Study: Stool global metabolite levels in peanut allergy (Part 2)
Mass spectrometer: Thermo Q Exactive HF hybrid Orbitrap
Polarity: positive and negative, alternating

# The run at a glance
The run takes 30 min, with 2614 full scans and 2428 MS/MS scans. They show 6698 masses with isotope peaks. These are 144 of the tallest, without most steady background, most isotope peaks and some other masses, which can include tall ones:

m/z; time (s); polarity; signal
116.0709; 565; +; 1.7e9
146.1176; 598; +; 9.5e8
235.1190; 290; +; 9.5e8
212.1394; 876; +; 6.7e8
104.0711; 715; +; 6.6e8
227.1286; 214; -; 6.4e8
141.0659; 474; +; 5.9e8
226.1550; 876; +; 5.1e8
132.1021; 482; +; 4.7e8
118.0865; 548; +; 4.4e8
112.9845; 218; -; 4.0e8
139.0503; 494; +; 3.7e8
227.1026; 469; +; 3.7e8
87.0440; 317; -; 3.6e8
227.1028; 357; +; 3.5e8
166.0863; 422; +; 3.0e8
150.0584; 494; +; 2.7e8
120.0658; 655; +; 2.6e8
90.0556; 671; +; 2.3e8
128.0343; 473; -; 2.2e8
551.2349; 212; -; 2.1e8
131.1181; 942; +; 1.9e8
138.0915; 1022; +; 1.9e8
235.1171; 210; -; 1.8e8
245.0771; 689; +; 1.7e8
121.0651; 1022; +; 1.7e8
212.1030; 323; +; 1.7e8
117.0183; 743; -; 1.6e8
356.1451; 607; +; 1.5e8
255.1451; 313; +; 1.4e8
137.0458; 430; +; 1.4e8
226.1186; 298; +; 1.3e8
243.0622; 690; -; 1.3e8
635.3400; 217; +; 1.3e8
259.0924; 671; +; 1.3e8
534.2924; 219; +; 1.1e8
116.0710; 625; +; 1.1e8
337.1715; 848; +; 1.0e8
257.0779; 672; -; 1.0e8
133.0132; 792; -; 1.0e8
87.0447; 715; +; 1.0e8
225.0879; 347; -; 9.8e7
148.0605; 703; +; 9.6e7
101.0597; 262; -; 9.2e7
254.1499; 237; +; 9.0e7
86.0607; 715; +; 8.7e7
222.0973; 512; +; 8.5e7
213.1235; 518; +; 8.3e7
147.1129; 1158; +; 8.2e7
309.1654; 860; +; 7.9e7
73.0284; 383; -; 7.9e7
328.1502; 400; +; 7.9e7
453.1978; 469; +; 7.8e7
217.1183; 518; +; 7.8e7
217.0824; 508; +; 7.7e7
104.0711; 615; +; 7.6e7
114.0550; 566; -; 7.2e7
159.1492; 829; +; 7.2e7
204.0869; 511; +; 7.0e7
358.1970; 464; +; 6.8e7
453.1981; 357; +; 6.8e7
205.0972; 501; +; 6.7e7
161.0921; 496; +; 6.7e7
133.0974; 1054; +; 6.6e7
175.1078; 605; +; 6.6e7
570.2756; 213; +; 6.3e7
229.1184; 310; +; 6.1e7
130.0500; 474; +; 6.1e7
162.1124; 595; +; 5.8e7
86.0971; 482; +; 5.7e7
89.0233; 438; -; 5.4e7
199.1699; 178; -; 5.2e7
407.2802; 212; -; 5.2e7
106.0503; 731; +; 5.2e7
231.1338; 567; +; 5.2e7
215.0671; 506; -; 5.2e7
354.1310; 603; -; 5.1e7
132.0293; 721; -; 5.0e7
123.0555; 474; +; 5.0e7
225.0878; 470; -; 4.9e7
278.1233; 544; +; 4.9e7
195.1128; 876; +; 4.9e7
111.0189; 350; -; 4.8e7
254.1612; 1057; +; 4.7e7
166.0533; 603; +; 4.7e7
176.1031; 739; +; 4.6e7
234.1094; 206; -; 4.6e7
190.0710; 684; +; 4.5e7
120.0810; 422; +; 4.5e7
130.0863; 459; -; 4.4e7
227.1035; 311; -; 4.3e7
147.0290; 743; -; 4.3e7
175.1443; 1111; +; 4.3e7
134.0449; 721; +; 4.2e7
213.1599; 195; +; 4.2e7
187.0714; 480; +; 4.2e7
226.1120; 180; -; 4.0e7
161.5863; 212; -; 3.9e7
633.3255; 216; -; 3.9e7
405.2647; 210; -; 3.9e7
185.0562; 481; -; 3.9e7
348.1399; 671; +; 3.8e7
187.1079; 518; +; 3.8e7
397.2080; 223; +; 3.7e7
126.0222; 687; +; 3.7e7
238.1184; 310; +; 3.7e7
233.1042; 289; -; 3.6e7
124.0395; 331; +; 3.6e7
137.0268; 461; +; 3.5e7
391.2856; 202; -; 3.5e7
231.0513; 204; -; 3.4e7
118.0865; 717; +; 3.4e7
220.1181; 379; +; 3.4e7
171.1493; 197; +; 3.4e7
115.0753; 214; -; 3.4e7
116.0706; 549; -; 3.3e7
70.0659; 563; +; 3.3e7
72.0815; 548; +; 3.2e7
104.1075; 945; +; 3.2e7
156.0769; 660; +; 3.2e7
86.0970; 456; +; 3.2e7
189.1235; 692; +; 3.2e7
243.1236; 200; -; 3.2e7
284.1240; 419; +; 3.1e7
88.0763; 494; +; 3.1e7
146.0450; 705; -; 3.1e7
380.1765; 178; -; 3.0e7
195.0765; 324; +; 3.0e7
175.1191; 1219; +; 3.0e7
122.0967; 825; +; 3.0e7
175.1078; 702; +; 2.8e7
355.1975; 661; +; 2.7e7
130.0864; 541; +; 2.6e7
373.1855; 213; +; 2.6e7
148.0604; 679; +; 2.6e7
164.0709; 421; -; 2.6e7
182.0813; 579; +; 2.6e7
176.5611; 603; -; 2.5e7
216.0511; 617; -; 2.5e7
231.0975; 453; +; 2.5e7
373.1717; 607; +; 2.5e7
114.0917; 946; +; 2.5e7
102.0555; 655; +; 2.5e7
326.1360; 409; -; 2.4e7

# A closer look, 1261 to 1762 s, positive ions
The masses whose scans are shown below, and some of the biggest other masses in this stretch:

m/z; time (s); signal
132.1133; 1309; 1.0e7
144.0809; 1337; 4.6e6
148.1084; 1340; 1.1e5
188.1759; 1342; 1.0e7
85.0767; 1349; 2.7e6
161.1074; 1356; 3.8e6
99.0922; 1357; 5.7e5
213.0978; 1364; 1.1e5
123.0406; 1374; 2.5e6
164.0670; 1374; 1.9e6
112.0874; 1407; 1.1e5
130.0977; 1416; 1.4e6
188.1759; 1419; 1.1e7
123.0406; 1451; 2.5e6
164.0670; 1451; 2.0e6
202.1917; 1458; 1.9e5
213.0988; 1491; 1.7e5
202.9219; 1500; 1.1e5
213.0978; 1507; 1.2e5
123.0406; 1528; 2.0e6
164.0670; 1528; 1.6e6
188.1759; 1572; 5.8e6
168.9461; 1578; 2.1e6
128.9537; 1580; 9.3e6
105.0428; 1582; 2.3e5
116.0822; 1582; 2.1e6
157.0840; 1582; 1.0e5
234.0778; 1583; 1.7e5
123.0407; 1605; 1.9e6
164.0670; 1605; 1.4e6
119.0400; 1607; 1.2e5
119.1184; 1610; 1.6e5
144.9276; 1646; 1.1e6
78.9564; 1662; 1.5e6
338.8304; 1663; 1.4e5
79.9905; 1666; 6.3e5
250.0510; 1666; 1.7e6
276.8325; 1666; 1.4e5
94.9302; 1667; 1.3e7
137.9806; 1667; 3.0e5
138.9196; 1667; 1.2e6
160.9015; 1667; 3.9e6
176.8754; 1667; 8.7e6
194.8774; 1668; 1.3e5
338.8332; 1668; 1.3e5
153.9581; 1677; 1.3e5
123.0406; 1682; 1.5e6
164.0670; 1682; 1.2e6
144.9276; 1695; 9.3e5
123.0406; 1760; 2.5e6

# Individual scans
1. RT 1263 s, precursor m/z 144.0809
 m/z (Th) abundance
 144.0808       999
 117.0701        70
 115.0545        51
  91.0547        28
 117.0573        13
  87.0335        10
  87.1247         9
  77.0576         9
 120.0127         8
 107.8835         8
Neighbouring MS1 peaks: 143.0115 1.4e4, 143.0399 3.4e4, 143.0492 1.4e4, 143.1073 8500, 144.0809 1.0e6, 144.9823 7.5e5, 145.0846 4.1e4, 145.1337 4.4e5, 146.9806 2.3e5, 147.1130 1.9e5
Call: The ion is C10H10N+.
Peak assignments:
  91.0547 C7H7+
  115.0545 C9H7+
  117.0701 C9H9+
  144.0808 precursor

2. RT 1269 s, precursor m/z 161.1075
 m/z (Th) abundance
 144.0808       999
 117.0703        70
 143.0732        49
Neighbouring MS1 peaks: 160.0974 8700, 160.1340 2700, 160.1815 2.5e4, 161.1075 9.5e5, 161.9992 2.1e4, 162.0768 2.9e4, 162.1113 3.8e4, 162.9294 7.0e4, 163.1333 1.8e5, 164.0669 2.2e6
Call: C10H13N2+; most likely C10H12N2 as [M+H]+. No structure assigned. Class: Indoles and derivatives.
Structure candidates for C10H12N2 [M+H]+, most likely first:
  0.20 Tryptamine, NCCc1c[nH]c2ccccc12
  0.80 other
Peak assignments:
  117.0703 C9H9+
  144.0808 C10H10N+

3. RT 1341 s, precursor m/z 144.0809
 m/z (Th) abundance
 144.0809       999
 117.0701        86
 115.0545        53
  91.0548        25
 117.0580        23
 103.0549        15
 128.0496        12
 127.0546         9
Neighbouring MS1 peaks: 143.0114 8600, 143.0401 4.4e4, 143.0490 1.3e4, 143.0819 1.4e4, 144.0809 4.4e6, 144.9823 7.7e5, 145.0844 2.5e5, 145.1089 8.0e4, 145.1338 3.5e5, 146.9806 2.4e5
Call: The ion is C10H10N+.
Peak assignments:
  91.0548 C7H7+
  103.0549 C8H7+
  115.0545 C9H7+
  117.0580 C8H7N+•
  117.0701 C9H9+
  127.0546 C10H7+
  128.0496 C9H6N+
  144.0809 precursor

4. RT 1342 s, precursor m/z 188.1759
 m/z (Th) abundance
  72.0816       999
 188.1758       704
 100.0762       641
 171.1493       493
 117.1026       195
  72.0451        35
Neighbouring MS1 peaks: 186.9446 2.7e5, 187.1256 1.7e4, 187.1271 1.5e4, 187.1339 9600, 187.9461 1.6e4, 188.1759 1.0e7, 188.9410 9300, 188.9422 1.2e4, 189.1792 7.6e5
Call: [M+H]+ of C9H21N3O; probably N8-Acetylspermidine, CC(=O)NCCCCNCCCN or a near isomer. Class: Carboximidic acids and derivatives.
Peak assignments:
  72.0816 C4H10N+
  100.0762 C5H10NO+
  117.1026 C5H13N2O+
  171.1493 C9H19N2O+
  188.1758 precursor

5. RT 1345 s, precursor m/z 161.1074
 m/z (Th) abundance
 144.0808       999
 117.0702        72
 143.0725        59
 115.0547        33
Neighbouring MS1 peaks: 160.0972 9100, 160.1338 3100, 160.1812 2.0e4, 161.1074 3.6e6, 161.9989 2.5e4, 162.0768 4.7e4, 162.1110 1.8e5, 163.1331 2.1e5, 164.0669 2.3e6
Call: C10H13N2+; most likely C10H12N2 as [M+H]+. No structure assigned. Class: Indoles and derivatives.
Structure candidates for C10H12N2 [M+H]+, most likely first:
  0.20 Tryptamine, NCCc1c[nH]c2ccccc12
  0.80 other
Peak assignments:
  117.0702 C9H9+
  144.0808 C10H10N+

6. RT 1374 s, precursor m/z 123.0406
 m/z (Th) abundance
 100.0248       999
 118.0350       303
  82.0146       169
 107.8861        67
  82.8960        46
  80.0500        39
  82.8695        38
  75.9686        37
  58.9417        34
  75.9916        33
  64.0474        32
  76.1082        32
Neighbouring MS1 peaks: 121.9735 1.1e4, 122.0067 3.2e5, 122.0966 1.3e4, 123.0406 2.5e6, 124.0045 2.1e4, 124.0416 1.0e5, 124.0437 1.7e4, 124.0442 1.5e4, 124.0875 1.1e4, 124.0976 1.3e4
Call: Reads as magnesium adduct ion (MgC4H7N2O+).

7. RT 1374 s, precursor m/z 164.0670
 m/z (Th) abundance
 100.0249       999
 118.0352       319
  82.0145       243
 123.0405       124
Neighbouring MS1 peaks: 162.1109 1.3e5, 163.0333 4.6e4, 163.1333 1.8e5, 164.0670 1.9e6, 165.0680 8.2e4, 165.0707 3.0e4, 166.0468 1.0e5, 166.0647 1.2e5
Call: Reads as magnesium adduct ion (MgC6H10N3O+).

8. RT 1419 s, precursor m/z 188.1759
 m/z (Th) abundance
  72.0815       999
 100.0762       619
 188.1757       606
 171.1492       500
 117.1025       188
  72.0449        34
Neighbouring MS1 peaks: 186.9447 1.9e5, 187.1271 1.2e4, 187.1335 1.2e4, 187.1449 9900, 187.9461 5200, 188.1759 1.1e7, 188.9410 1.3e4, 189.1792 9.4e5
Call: [M+H]+ of C9H21N3O; probably N8-Acetylspermidine, CC(=O)NCCCCNCCCN or a near isomer. Class: Carboximidic acids and derivatives.
Peak assignments:
  72.0815 C4H10N+
  100.0762 C5H10NO+
  117.1025 C5H13N2O+
  171.1492 C9H19N2O+
  188.1757 precursor

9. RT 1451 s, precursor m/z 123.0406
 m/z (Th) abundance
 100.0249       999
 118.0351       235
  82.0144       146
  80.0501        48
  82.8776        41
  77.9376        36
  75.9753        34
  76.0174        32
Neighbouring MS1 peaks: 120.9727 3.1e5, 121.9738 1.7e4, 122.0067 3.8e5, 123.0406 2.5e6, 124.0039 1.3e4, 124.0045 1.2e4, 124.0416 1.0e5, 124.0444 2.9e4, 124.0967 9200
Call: Reads as magnesium adduct ion (MgC4H7N2O+).

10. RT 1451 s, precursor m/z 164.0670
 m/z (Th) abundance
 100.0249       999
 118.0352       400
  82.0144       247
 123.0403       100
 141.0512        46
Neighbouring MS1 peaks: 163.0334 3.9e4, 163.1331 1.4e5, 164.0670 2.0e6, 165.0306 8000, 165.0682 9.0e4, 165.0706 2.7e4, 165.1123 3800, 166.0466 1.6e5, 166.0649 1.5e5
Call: Reads as magnesium adduct ion (MgC6H10N3O+).

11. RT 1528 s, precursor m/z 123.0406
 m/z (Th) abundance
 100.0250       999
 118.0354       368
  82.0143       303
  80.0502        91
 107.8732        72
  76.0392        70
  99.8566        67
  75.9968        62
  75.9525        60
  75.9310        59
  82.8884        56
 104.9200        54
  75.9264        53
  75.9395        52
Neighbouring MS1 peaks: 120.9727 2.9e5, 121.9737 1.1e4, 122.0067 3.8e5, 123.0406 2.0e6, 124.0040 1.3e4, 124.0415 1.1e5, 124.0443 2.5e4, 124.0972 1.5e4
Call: Reads as magnesium adduct ion (MgC4H7N2O+).

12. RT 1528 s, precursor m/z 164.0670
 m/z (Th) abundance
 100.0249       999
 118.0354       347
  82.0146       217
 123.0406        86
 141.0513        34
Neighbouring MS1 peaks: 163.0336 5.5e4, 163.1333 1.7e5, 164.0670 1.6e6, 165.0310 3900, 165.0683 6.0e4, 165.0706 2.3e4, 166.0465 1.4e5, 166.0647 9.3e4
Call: Reads as magnesium adduct ion (MgC6H10N3O+).

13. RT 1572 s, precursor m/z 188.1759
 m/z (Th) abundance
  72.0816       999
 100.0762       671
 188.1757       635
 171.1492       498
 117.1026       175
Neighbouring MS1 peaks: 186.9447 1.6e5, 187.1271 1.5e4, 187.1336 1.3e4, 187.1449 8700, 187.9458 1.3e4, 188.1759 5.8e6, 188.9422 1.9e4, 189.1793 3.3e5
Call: [M+H]+ of C9H21N3O; probably N8-Acetylspermidine, CC(=O)NCCCCNCCCN or a near isomer. Class: Carboximidic acids and derivatives.
Peak assignments:
  72.0816 C4H10N+
  100.0762 C5H10NO+
  117.1026 C5H13N2O+
  171.1492 C9H19N2O+
  188.1757 precursor

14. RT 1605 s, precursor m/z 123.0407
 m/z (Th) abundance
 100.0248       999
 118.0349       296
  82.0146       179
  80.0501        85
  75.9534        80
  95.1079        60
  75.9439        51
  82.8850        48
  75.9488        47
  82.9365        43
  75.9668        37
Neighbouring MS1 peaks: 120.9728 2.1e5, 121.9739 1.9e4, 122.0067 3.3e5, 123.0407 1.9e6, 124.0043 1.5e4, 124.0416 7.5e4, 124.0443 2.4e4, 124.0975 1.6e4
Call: Reads as magnesium adduct ion (MgC4H7N2O+).

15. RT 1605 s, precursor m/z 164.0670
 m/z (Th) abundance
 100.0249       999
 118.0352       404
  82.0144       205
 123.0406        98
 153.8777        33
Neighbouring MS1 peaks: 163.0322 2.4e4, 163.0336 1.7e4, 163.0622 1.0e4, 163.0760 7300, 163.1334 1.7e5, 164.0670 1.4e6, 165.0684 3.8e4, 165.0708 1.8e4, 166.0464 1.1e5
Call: Reads as magnesium adduct ion (MgC6H10N3O+).

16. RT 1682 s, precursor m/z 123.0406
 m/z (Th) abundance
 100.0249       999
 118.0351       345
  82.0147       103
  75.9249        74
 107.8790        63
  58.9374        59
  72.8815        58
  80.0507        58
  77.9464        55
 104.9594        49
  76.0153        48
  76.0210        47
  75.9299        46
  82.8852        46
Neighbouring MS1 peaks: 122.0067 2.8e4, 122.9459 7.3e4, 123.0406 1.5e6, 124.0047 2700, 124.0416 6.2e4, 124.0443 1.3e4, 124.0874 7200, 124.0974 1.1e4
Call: Reads as magnesium adduct ion (MgC4H7N2O+).

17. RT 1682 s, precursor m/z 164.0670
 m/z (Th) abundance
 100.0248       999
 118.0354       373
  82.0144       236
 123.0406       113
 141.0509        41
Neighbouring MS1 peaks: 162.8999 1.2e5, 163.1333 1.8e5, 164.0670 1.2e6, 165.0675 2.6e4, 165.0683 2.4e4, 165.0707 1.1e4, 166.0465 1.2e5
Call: Reads as magnesium adduct ion (MgC6H10N3O+).

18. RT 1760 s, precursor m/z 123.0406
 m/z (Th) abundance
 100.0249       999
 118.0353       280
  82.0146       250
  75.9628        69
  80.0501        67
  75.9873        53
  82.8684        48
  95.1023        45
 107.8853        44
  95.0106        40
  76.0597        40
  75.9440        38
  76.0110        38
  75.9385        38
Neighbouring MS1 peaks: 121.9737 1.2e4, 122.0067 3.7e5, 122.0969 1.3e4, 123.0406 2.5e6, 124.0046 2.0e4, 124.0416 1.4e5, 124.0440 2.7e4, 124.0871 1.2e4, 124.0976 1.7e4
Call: Reads as magnesium adduct ion (MgC4H7N2O+).

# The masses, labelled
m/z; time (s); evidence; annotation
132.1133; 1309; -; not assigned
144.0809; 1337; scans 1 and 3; C10H10N+
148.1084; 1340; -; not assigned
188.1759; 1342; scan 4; likely N8-Acetylspermidine or an isomer, C9H21N3O [M+H]+
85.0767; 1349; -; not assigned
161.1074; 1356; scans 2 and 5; probably C10H12N2 [M+H]+
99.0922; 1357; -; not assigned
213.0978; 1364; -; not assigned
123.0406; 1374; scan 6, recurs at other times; probably a magnesium adduct ion (perhaps background, or a peak's tail)
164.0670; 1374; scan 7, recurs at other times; probably a magnesium adduct ion (perhaps background, or a peak's tail)
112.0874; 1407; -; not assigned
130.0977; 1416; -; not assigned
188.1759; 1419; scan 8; likely N8-Acetylspermidine or an isomer, C9H21N3O [M+H]+
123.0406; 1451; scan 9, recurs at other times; probably a magnesium adduct ion (perhaps background, or a peak's tail)
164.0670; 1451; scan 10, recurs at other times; probably a magnesium adduct ion (perhaps background, or a peak's tail)
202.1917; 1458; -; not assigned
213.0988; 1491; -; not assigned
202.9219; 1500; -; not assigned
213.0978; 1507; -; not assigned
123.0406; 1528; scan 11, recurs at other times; probably a magnesium adduct ion (perhaps background, or a peak's tail)
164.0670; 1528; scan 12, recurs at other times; probably a magnesium adduct ion (perhaps background, or a peak's tail)
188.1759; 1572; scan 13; likely N8-Acetylspermidine or an isomer, C9H21N3O [M+H]+
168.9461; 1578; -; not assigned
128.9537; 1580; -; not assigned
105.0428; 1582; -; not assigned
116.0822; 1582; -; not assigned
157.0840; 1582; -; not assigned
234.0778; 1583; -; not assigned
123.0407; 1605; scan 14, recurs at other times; probably a magnesium adduct ion (perhaps background, or a peak's tail)
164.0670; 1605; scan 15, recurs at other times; probably a magnesium adduct ion (perhaps background, or a peak's tail)
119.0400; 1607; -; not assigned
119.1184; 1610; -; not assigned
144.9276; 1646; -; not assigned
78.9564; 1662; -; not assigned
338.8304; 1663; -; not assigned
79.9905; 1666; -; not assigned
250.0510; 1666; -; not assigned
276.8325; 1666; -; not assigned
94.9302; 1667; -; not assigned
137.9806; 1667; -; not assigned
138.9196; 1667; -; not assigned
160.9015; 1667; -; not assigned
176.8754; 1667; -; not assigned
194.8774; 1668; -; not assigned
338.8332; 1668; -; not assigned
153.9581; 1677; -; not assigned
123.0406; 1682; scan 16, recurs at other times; probably a magnesium adduct ion (perhaps background, or a peak's tail)
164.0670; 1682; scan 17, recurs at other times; probably a magnesium adduct ion (perhaps background, or a peak's tail)
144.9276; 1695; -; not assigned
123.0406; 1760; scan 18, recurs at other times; probably a magnesium adduct ion (perhaps background, or a peak's tail)